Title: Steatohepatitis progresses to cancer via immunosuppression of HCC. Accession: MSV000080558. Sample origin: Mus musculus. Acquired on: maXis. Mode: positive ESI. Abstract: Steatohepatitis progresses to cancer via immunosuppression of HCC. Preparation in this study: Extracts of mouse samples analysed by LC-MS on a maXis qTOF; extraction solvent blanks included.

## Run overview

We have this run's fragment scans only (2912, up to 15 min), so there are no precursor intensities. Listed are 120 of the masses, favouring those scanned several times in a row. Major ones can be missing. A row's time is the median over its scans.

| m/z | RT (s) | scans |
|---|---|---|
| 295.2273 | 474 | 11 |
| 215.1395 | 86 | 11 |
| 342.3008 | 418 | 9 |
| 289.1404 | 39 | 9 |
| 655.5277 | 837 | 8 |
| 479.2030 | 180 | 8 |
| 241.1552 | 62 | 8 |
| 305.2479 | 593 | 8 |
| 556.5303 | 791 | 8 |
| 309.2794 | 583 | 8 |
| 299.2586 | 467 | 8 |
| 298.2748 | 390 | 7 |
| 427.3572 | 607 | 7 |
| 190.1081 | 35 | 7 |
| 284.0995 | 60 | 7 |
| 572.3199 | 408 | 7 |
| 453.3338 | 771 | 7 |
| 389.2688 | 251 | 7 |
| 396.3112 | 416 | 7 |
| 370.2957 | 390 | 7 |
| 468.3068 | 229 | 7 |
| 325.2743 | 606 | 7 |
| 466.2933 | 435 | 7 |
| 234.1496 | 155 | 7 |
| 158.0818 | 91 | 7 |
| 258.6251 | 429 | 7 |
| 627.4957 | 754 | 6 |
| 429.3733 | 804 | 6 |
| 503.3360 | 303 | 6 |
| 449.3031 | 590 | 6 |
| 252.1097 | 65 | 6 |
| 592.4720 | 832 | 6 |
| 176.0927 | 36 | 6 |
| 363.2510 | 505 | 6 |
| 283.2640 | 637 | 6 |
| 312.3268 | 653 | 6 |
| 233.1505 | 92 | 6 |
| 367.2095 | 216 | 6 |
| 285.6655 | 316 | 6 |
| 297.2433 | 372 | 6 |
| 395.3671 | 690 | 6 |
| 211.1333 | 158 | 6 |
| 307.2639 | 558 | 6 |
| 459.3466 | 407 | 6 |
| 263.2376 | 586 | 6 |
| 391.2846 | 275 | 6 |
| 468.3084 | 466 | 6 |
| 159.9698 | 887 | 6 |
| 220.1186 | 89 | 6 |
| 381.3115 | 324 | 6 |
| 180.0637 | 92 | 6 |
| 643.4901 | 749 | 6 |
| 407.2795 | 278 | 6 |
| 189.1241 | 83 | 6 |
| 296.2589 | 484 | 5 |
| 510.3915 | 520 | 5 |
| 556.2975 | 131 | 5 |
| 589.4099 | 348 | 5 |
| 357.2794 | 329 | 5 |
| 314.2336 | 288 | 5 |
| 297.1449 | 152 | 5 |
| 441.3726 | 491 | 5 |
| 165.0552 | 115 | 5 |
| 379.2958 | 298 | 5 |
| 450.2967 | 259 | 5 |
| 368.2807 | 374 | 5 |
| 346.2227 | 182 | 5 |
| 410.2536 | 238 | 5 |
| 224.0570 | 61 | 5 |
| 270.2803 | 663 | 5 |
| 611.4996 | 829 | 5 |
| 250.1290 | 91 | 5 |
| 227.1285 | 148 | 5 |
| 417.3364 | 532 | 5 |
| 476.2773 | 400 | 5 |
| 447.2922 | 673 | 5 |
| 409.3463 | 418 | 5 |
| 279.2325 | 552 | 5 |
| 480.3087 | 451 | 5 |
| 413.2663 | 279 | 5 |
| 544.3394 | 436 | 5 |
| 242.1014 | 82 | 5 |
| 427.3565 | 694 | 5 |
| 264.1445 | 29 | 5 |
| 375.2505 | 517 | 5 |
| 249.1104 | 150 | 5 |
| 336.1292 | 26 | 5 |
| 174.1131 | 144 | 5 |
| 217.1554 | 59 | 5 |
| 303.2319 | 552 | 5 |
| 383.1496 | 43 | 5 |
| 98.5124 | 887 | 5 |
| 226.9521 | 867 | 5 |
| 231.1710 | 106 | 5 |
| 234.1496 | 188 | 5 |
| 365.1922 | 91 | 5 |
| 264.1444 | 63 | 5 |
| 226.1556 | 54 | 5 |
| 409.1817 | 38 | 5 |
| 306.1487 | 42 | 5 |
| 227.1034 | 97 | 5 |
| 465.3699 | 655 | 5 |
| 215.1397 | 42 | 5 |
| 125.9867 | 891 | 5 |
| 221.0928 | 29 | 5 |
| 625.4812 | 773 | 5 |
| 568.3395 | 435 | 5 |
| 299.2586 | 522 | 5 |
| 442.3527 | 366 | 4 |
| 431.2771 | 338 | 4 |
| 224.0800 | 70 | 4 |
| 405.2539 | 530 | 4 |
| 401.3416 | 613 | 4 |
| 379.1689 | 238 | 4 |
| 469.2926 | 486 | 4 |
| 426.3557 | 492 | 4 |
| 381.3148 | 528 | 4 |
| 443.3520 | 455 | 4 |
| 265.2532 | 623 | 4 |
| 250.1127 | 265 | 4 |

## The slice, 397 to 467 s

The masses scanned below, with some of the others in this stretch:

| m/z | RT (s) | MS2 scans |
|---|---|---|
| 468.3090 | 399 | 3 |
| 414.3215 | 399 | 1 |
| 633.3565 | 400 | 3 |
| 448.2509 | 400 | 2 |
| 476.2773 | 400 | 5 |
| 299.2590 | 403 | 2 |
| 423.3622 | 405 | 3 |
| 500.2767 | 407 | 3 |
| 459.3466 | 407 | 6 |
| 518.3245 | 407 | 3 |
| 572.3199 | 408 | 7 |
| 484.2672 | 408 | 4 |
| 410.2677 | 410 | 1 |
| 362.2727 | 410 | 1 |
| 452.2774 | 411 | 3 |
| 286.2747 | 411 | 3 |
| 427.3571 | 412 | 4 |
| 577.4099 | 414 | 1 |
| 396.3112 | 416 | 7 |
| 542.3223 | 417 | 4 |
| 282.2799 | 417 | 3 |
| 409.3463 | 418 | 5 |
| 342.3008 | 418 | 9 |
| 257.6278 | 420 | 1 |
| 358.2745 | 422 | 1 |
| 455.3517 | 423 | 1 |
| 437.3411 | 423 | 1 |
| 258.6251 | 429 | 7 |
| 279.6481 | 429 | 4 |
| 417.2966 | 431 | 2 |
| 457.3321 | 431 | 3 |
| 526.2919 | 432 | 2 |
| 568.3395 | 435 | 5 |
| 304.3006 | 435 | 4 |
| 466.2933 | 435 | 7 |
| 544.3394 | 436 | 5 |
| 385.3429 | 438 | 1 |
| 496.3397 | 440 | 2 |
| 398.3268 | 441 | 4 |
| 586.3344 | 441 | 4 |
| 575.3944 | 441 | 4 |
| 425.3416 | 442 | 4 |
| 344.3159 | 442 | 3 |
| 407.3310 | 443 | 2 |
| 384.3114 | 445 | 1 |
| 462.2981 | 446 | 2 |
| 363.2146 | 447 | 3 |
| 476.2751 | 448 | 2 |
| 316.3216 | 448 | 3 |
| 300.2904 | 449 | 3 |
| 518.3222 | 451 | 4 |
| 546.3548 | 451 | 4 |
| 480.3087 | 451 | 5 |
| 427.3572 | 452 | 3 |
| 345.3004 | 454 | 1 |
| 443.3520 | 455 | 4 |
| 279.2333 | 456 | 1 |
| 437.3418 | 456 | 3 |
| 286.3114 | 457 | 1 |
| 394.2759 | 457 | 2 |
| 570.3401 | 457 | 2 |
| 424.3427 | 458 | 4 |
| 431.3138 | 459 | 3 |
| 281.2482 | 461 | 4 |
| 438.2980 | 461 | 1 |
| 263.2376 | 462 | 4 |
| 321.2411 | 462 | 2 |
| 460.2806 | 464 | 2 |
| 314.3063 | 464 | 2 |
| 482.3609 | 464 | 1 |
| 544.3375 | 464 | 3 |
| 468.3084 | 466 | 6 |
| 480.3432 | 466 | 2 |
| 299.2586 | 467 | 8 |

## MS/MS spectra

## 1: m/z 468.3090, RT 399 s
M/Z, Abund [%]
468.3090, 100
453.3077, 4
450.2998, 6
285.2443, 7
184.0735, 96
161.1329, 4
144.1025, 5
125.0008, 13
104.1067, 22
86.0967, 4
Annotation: LPC 14:0, C22H46NO7P, [M+H]+; lysophosphatidylcholine by its class-specific fragments. The spectrum gives chain length, not branching or attachment site.
Peak formulas, by exact mass:
- 86.0967 C5H12N+
- 104.1067 C5H14NO+
- 125.0008 C2H6O4P+
- 144.1025 C7H14NO2+
- 161.1329 C12H17+
- 184.0735 C5H15NO4P+
- 285.2443 C17H33O3+ loss of C5H14NO4P
- 450.2998 C22H45NO6P+ loss of H2O
- 468.3090 precursor

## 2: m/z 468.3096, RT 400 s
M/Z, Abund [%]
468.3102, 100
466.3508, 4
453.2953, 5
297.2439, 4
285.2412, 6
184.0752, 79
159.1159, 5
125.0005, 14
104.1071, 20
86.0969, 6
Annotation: LPC 14:0, C22H46NO7P, [M+H]+; lysophosphatidylcholine by its class-specific fragments.
Peak formulas, by exact mass:
- 86.0969 C5H12N+
- 104.1071 C5H14NO+
- 125.0005 C2H6O4P+
- 159.1159 C12H15+
- 184.0752 C12H10NO+
- 285.2412 C17H33O3+ loss of C5H14NO4P
- 297.2439 C18H33O3+
- 468.3102 precursor

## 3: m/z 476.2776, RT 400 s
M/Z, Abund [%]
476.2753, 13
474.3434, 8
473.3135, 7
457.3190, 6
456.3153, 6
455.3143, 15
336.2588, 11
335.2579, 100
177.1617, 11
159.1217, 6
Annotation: lysophosphatidylethanolamine; LPE 18:3; C23H42NO7P; [M+H]+.
Peak formulas, by exact mass:
- 335.2579 C21H35O3+ loss of C2H8NO4P
- 476.2753 precursor

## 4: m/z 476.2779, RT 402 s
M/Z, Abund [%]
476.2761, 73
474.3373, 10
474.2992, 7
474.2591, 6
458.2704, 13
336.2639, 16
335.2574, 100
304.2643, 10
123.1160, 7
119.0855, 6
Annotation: [M+H]+ of LPE 18:3, C23H42NO7P (rule-based lipid annotation).
Peak formulas, by exact mass:
- 119.0855 C9H11+
- 123.1160 C9H15+
- 304.2643 C20H34NO+ loss of C3H9O6P
- 335.2574 C21H35O3+ loss of C2H8NO4P
- 336.2639 C21H36O3+•
- 458.2704 C23H41NO6P+ loss of H2O
- 476.2761 precursor

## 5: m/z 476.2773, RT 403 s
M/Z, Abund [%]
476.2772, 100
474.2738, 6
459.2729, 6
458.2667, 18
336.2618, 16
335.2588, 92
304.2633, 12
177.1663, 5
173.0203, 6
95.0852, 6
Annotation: Lipid: LPE 18:3 (C23H42NO7P, [M+H]+).
Peak formulas, by exact mass:
- 95.0852 C7H11+
- 173.0203 C3H10O6P+
- 304.2633 C20H34NO+ loss of C3H9O6P
- 335.2588 C21H35O3+ loss of C2H8NO4P
- 458.2667 C23H41NO6P+ loss of H2O
- 476.2772 precursor

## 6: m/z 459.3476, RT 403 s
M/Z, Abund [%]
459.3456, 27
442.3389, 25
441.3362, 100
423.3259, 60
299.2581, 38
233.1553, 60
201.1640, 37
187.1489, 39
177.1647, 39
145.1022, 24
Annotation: The ion is C29H47O4+. Confidence 1.00. Class: Prenol lipids.
Peak formulas, by exact mass:
- 145.1022 C11H13+
- 177.1647 C13H21+
- 187.1489 C14H19+
- 201.1640 C15H21+
- 233.1553 C15H21O2+
- 299.2581 C18H35O3+ loss of C11H12O
- 423.3259 C29H43O2+ loss of 2 H2O
- 441.3362 C29H45O3+ loss of H2O
- 459.3456 precursor

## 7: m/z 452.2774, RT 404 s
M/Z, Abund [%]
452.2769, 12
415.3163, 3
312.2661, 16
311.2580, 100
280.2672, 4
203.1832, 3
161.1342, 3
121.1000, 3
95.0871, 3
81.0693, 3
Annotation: Lipid: LPE 16:1 (C21H42NO7P, [M+H]+).
Peak formulas, by exact mass:
- 311.2580 C19H35O3+ loss of C2H8NO4P
- 452.2769 precursor

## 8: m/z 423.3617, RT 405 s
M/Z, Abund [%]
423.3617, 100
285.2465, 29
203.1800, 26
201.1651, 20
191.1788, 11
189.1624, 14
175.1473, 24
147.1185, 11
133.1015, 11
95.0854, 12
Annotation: Best ion formula, uncertain: C30H47O+. Confidence 0.88.
Peak formulas, by exact mass:
- 95.0854 C7H11+
- 133.1015 C10H13+
- 175.1473 C13H19+
- 191.1788 C14H23+
- 201.1651 C15H21+
- 203.1800 C15H23+
- 423.3617 precursor

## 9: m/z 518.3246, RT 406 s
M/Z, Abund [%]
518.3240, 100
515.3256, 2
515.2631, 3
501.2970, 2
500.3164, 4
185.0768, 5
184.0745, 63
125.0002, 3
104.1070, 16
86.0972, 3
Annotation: Lipid: LPC 18:3 (C26H48NO7P, [M+H]+).
Peak formulas, by exact mass:
- 86.0972 C5H12N+
- 104.1070 C5H14NO+
- 125.0002 C2H6O4P+
- 184.0745 C5H15NO4P+
- 500.3164 C26H47NO6P+ loss of H2O
- 518.3240 precursor

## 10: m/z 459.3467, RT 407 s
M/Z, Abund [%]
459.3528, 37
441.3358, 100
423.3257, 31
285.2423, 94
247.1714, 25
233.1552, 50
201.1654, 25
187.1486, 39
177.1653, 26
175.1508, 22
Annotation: The ion is C29H47O4+. Confidence 1.00.
Peak formulas, by exact mass:
- 177.1653 C13H21+
- 187.1486 C14H19+
- 201.1654 C15H21+
- 233.1552 C15H21O2+
- 247.1714 C16H23O2+
- 285.2423 C17H33O3+ loss of C12H14O
- 423.3257 C29H43O2+ loss of 2 H2O
- 441.3358 C29H45O3+ loss of H2O
- 459.3528 precursor

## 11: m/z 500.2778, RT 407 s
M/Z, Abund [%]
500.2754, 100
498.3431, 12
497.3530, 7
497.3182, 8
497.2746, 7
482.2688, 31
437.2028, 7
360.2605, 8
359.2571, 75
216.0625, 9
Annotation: LPE 20:5, C25H42NO7P, [M+H]+; lysophosphatidylethanolamine by its class-specific fragments.
Peak formulas, by exact mass:
- 216.0625 C5H15NO6P+
- 359.2571 C23H35O3+ loss of C2H8NO4P
- 482.2688 C25H41NO6P+ loss of H2O
- 500.2754 precursor

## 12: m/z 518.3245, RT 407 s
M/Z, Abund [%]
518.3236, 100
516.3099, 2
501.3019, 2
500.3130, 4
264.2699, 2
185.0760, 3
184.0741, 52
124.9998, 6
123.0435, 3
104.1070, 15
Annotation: LPC 18:3, C26H48NO7P, [M+H]+; lysophosphatidylcholine by its class-specific fragments.
Peak formulas, by exact mass:
- 104.1070 C5H14NO+
- 123.0435 C7H7O2+
- 124.9998 C2H6O4P+
- 184.0741 C5H15NO4P+
- 500.3130 C26H47NO6P+ loss of H2O
- 518.3236 precursor

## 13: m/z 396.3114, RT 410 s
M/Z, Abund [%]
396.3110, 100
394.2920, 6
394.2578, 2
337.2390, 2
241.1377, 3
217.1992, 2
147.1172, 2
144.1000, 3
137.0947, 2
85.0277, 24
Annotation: The ion is C23H42NO4+. Confidence 0.92.
Peak formulas, by exact mass:
- 85.0277 C4H5O2+
- 147.1172 C11H15+
- 337.2390 C20H33O4+ loss of C3H9N
- 396.3110 precursor

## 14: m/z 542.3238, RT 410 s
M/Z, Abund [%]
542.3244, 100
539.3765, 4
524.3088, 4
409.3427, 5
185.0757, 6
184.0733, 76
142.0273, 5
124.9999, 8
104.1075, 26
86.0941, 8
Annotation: Fragments are those of a lysophosphatidylcholine. Mass fits LPC 20:5, C28H48NO7P, as [M+H]+.
Peak formulas, by exact mass:
- 104.1075 C5H14NO+
- 124.9999 C2H6O4P+
- 142.0273 C2H9NO4P+
- 184.0733 C5H15NO4P+
- 542.3244 precursor

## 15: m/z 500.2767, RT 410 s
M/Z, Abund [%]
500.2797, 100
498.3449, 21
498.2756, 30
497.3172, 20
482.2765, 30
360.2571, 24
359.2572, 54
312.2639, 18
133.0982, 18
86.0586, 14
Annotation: Level 3: LPE 20:5 | C25H42NO7P | [M+H]+.
Peak formulas, by exact mass:
- 359.2572 C23H35O3+ loss of C2H8NO4P
- 500.2797 precursor

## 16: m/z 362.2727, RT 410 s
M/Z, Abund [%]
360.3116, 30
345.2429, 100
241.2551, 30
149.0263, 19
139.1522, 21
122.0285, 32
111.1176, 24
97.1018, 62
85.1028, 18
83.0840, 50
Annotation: Fragments with one fitting formula: 111.1176 C8H15+, 97.1018 C7H13+. Formula: undetermined. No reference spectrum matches.

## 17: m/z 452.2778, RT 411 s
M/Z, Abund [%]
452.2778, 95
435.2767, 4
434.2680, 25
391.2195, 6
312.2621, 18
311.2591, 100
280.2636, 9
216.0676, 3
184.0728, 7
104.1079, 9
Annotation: The ion is C21H43NO7P+. Confidence 1.00.
Peak formulas, by exact mass:
- 104.1079 C5H14NO+
- 184.0728 C5H15NO4P+
- 280.2636 C18H34NO+ loss of C3H9O6P
- 311.2591 C19H35O3+ loss of C2H8NO4P
- 434.2680 C21H41NO6P+ loss of H2O
- 452.2778 precursor

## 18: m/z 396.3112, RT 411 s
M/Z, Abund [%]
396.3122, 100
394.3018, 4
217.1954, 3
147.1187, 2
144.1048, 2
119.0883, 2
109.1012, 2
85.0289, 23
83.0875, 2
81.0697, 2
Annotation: The ion is C23H42NO4+. Confidence 1.00.
Peak formulas, by exact mass:
- 81.0697 C6H9+
- 85.0289 C4H5O2+
- 109.1012 C8H13+
- 217.1954 C16H25+ loss of C7H17NO4
- 396.3122 precursor

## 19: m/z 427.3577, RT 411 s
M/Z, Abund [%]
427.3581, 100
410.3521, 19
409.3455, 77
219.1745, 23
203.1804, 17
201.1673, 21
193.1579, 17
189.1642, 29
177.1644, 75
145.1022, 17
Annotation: The ion is C29H47O2+. Confidence 1.00.
Peak formulas, by exact mass:
- 145.1022 C11H13+
- 177.1644 C13H21+
- 189.1642 C14H21+
- 193.1579 C13H21O+
- 203.1804 C15H23+
- 219.1745 C15H23O+
- 409.3455 C29H45O+ loss of H2O
- 410.3521 C29H46O+•
- 427.3581 precursor

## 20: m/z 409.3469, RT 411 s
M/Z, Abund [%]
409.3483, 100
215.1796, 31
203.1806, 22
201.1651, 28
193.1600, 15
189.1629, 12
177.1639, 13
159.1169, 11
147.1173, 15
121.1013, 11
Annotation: Best ion formula, uncertain: C29H45O+. Confidence 0.81.
Peak formulas, by exact mass:
- 121.1013 C9H13+
- 147.1173 C11H15+
- 159.1169 C12H15+
- 177.1639 C13H21+
- 189.1629 C14H21+
- 193.1600 C13H21O+
- 201.1651 C15H21+
- 203.1806 C15H23+
- 215.1796 C16H23+ loss of C13H22O
- 409.3483 precursor

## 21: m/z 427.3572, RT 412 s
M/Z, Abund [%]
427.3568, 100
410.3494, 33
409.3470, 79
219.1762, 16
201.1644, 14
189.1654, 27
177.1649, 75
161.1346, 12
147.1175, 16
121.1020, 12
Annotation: The ion is C29H47O2+. Confidence 1.00.
Peak formulas, by exact mass:
- 121.1020 C9H13+
- 147.1175 C11H15+
- 177.1649 C13H21+
- 189.1654 C14H21+
- 201.1644 C15H21+
- 219.1762 C15H23O+
- 409.3470 C29H45O+ loss of H2O
- 427.3568 precursor

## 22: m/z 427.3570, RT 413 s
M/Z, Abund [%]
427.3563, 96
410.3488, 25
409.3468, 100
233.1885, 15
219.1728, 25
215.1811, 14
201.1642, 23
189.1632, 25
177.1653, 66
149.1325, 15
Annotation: The ion is C29H47O2+. Confidence 1.00.
Peak formulas, by exact mass:
- 149.1325 C11H17+
- 177.1653 C13H21+
- 189.1632 C14H21+
- 201.1642 C15H21+
- 215.1811 C16H23+
- 233.1885 C16H25O+ loss of C13H22O
- 409.3468 C29H45O+ loss of H2O
- 427.3563 precursor

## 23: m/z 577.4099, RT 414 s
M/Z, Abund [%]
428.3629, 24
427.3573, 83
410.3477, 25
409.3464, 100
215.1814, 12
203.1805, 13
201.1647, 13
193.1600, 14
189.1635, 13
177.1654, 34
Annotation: The ion is C34H57O7+. Confidence 1.00.
Peak formulas, by exact mass:
- 177.1654 C13H21+
- 189.1635 C14H21+
- 193.1600 C13H21O+
- 201.1647 C15H21+
- 203.1805 C15H23+
- 215.1814 C16H23+
- 409.3464 C29H45O+ loss of C5H12O6
- 427.3573 C29H47O2+ loss of C5H10O5

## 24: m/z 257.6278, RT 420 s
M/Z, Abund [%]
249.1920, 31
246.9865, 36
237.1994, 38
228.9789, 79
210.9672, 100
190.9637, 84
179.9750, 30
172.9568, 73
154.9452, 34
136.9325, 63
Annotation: Formula: undetermined. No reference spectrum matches.

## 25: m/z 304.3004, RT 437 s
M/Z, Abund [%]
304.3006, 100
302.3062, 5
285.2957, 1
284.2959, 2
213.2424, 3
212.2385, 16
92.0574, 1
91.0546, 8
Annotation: Benzododecinium, CCCCCCCCCCCC[N+](C)(C)Cc1ccccc1 or a close isomer (C21H38N, [M]+). Confidence 0.95.
Peak formulas, by exact mass:
- 91.0546 C7H7+
- 212.2385 C14H30N+ loss of C7H8
- 304.3006 precursor

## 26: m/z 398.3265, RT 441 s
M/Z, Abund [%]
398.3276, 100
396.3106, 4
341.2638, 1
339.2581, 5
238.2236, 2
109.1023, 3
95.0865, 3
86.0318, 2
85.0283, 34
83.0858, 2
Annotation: The ion is C23H44NO4+. Confidence 0.99.
Peak formulas, by exact mass:
- 83.0858 C6H11+
- 85.0283 C4H5O2+
- 95.0865 C7H11+
- 109.1023 C8H13+
- 398.3276 precursor

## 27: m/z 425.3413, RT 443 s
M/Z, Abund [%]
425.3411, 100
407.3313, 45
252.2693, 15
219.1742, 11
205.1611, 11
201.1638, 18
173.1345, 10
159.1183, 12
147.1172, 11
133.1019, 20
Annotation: The ion is C29H45O2+. Confidence 1.00.
Peak formulas, by exact mass:
- 133.1019 C10H13+
- 147.1172 C11H15+
- 201.1638 C15H21+
- 219.1742 C15H23O+
- 407.3313 C29H43O+ loss of H2O
- 425.3411 precursor

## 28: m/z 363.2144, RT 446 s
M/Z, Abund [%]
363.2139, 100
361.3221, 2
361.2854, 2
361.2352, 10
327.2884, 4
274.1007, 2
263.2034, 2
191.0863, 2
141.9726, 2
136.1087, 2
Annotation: Formula: undetermined. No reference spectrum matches.

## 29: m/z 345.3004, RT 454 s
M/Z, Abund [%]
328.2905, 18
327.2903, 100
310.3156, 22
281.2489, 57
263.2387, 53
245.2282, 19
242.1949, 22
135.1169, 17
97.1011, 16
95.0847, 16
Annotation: C20H41O4+; most likely C20H40O4 as [M+H]+. No structure assigned. Confidence 0.95.
Peak formulas, by exact mass:
- 95.0847 C7H11+
- 97.1011 C7H13+
- 135.1169 C10H15+
- 245.2282 C18H29+
- 263.2387 C18H31O+
- 281.2489 C18H33O2+
- 327.2903 C20H39O3+ loss of H2O

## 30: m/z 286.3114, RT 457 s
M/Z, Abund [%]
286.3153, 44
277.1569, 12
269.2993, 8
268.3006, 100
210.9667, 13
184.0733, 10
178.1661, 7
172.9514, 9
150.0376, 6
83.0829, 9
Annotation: Probably SPB 18:0;O, C18H39NO, as [M+H]+. Confidence 0.70.
Peak formulas, by exact mass:
- 268.3006 C18H38N+ loss of H2O

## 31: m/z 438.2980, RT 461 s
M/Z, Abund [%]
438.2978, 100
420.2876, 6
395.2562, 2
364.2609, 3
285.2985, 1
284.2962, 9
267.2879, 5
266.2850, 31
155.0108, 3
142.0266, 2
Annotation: Tentative: LPE O-16:1 (C21H44NO6P, [M+H]+).
Peak formulas, by exact mass:
- 142.0266 C2H9NO4P+
- 155.0108 C3H8O5P+
- 266.2850 C18H36N+ loss of C3H9O6P
- 284.2962 C18H38NO+ loss of C3H7O5P
- 364.2609 C18H39NO4P+ loss of C3H6O2
- 420.2876 C21H43NO5P+ loss of H2O
- 438.2978 precursor

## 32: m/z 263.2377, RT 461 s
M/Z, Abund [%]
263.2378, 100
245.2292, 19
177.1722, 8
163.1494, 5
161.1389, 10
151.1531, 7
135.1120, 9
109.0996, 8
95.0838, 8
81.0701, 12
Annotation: The ion is C18H31O+.

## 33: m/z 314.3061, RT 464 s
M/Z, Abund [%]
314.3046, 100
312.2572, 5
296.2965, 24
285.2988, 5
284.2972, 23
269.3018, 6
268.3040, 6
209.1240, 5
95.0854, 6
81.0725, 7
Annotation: The ion is C19H40NO2+.

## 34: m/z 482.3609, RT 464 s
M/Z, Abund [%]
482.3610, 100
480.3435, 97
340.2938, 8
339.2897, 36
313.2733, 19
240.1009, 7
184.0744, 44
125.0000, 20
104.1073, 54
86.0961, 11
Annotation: Probably LPC O-16:0, C24H52NO6P, as [M+H]+. Confidence 0.73.
Peak formulas, by exact mass:
- 86.0961 C5H12N+
- 104.1073 C5H14NO+
- 125.0000 C2H6O4P+
- 184.0744 C5H15NO4P+
- 313.2733 C19H37O3+
- 339.2897 C21H39O3+
- 482.3610 precursor

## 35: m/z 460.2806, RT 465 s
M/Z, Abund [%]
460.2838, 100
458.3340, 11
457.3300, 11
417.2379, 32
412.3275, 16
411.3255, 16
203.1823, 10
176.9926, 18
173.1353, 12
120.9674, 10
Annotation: Appears at about the same time as scan 31, and together they fit one molecule, C21H44NO6P, as [M+H]+ there and [M+Na]+ here. Tentatively the lipid LPE O-16:1 (C21H44NO6P, [M+Na]+).

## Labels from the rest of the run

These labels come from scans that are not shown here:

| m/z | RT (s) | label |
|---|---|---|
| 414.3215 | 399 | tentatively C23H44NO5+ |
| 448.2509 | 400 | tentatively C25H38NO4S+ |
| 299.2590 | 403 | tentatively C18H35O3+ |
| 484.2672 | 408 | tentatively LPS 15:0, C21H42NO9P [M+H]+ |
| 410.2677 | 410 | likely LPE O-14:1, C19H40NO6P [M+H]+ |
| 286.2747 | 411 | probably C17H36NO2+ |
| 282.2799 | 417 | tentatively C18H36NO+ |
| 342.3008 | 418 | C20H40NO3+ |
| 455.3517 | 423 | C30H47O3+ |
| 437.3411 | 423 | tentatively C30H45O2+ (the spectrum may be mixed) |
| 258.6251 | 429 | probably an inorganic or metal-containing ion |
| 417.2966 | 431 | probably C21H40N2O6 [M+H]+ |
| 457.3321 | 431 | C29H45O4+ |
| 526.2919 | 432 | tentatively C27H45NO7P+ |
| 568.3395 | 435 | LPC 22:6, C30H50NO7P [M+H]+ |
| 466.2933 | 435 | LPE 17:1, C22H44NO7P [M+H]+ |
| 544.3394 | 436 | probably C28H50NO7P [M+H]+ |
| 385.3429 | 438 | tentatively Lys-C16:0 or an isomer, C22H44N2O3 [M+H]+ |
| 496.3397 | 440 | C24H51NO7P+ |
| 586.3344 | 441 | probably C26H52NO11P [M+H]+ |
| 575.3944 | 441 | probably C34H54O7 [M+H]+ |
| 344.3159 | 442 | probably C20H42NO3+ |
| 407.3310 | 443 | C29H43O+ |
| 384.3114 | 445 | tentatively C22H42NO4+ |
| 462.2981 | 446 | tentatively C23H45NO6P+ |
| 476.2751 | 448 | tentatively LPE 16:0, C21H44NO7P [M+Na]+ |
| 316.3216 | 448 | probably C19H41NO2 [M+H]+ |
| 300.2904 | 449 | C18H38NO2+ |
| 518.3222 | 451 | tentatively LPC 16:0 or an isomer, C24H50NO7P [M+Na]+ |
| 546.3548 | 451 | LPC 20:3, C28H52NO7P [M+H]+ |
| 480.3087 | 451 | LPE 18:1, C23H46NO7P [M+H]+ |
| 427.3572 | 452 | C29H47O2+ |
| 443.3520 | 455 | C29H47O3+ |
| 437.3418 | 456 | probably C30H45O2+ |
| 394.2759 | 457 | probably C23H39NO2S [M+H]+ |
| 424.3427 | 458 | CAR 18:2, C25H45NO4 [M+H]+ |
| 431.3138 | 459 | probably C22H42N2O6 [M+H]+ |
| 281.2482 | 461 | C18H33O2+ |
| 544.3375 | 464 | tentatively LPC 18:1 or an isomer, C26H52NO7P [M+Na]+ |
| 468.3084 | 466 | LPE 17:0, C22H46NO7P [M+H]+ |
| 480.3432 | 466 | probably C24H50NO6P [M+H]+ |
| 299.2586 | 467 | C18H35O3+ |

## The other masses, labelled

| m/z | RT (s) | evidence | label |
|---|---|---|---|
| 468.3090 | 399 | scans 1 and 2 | LPC 14:0, C22H46NO7P [M+H]+ |
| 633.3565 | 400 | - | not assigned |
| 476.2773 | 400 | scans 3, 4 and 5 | LPE 18:3, C23H42NO7P [M+H]+ |
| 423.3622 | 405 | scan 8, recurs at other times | tentatively C30H47O+ (perhaps background, or a peak's tail) |
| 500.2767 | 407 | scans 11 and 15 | LPE 20:5, C25H42NO7P [M+H]+ |
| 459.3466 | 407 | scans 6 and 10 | C29H47O4+ |
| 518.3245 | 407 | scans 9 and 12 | LPC 18:3, C26H48NO7P [M+H]+ |
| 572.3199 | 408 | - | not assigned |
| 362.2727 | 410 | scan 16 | not assigned |
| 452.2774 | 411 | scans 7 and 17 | LPE 16:1, C21H42NO7P [M+H]+ |
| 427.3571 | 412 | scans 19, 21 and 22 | C29H47O2+ |
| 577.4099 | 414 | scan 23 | C34H57O7+ |
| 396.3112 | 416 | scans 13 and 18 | C23H42NO4+ |
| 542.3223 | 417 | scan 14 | LPC 20:5, C28H48NO7P [M+H]+ |
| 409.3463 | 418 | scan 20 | tentatively C29H45O+ |
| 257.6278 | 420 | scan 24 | not assigned |
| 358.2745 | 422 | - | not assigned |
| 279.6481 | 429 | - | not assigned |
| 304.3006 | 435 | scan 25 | Benzododecinium or an isomer, C21H38N [M]+, usually a lab contaminant |
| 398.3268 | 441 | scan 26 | C23H44NO4+ |
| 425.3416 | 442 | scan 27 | C29H45O2+ |
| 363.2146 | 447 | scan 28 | not assigned |
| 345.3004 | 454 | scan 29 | probably C20H40O4 [M+H]+ |
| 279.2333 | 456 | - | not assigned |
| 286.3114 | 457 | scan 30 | likely SPB 18:0;O, C18H39NO [M+H]+ |
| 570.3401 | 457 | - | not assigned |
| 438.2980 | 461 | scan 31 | tentatively LPE O-16:1 or an isomer, C21H44NO6P [M+H]+ |
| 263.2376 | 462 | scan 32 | probably C18H31O+ |
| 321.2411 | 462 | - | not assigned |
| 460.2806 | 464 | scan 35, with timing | probably [M+Na]+ of the molecule that gives 438.2980 (tentatively LPE O-16:1 or an isomer) |
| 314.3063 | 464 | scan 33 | probably C19H40NO2+ |
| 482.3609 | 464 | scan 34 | likely LPC O-16:0, C24H52NO6P [M+H]+ |

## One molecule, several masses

- At 461 s, 2 masses probably come from one molecule, tentatively LPE O-16:1 or an isomer (C21H44NO6P): 438.2980 [M+H]+ and 460.2806 [M+Na]+.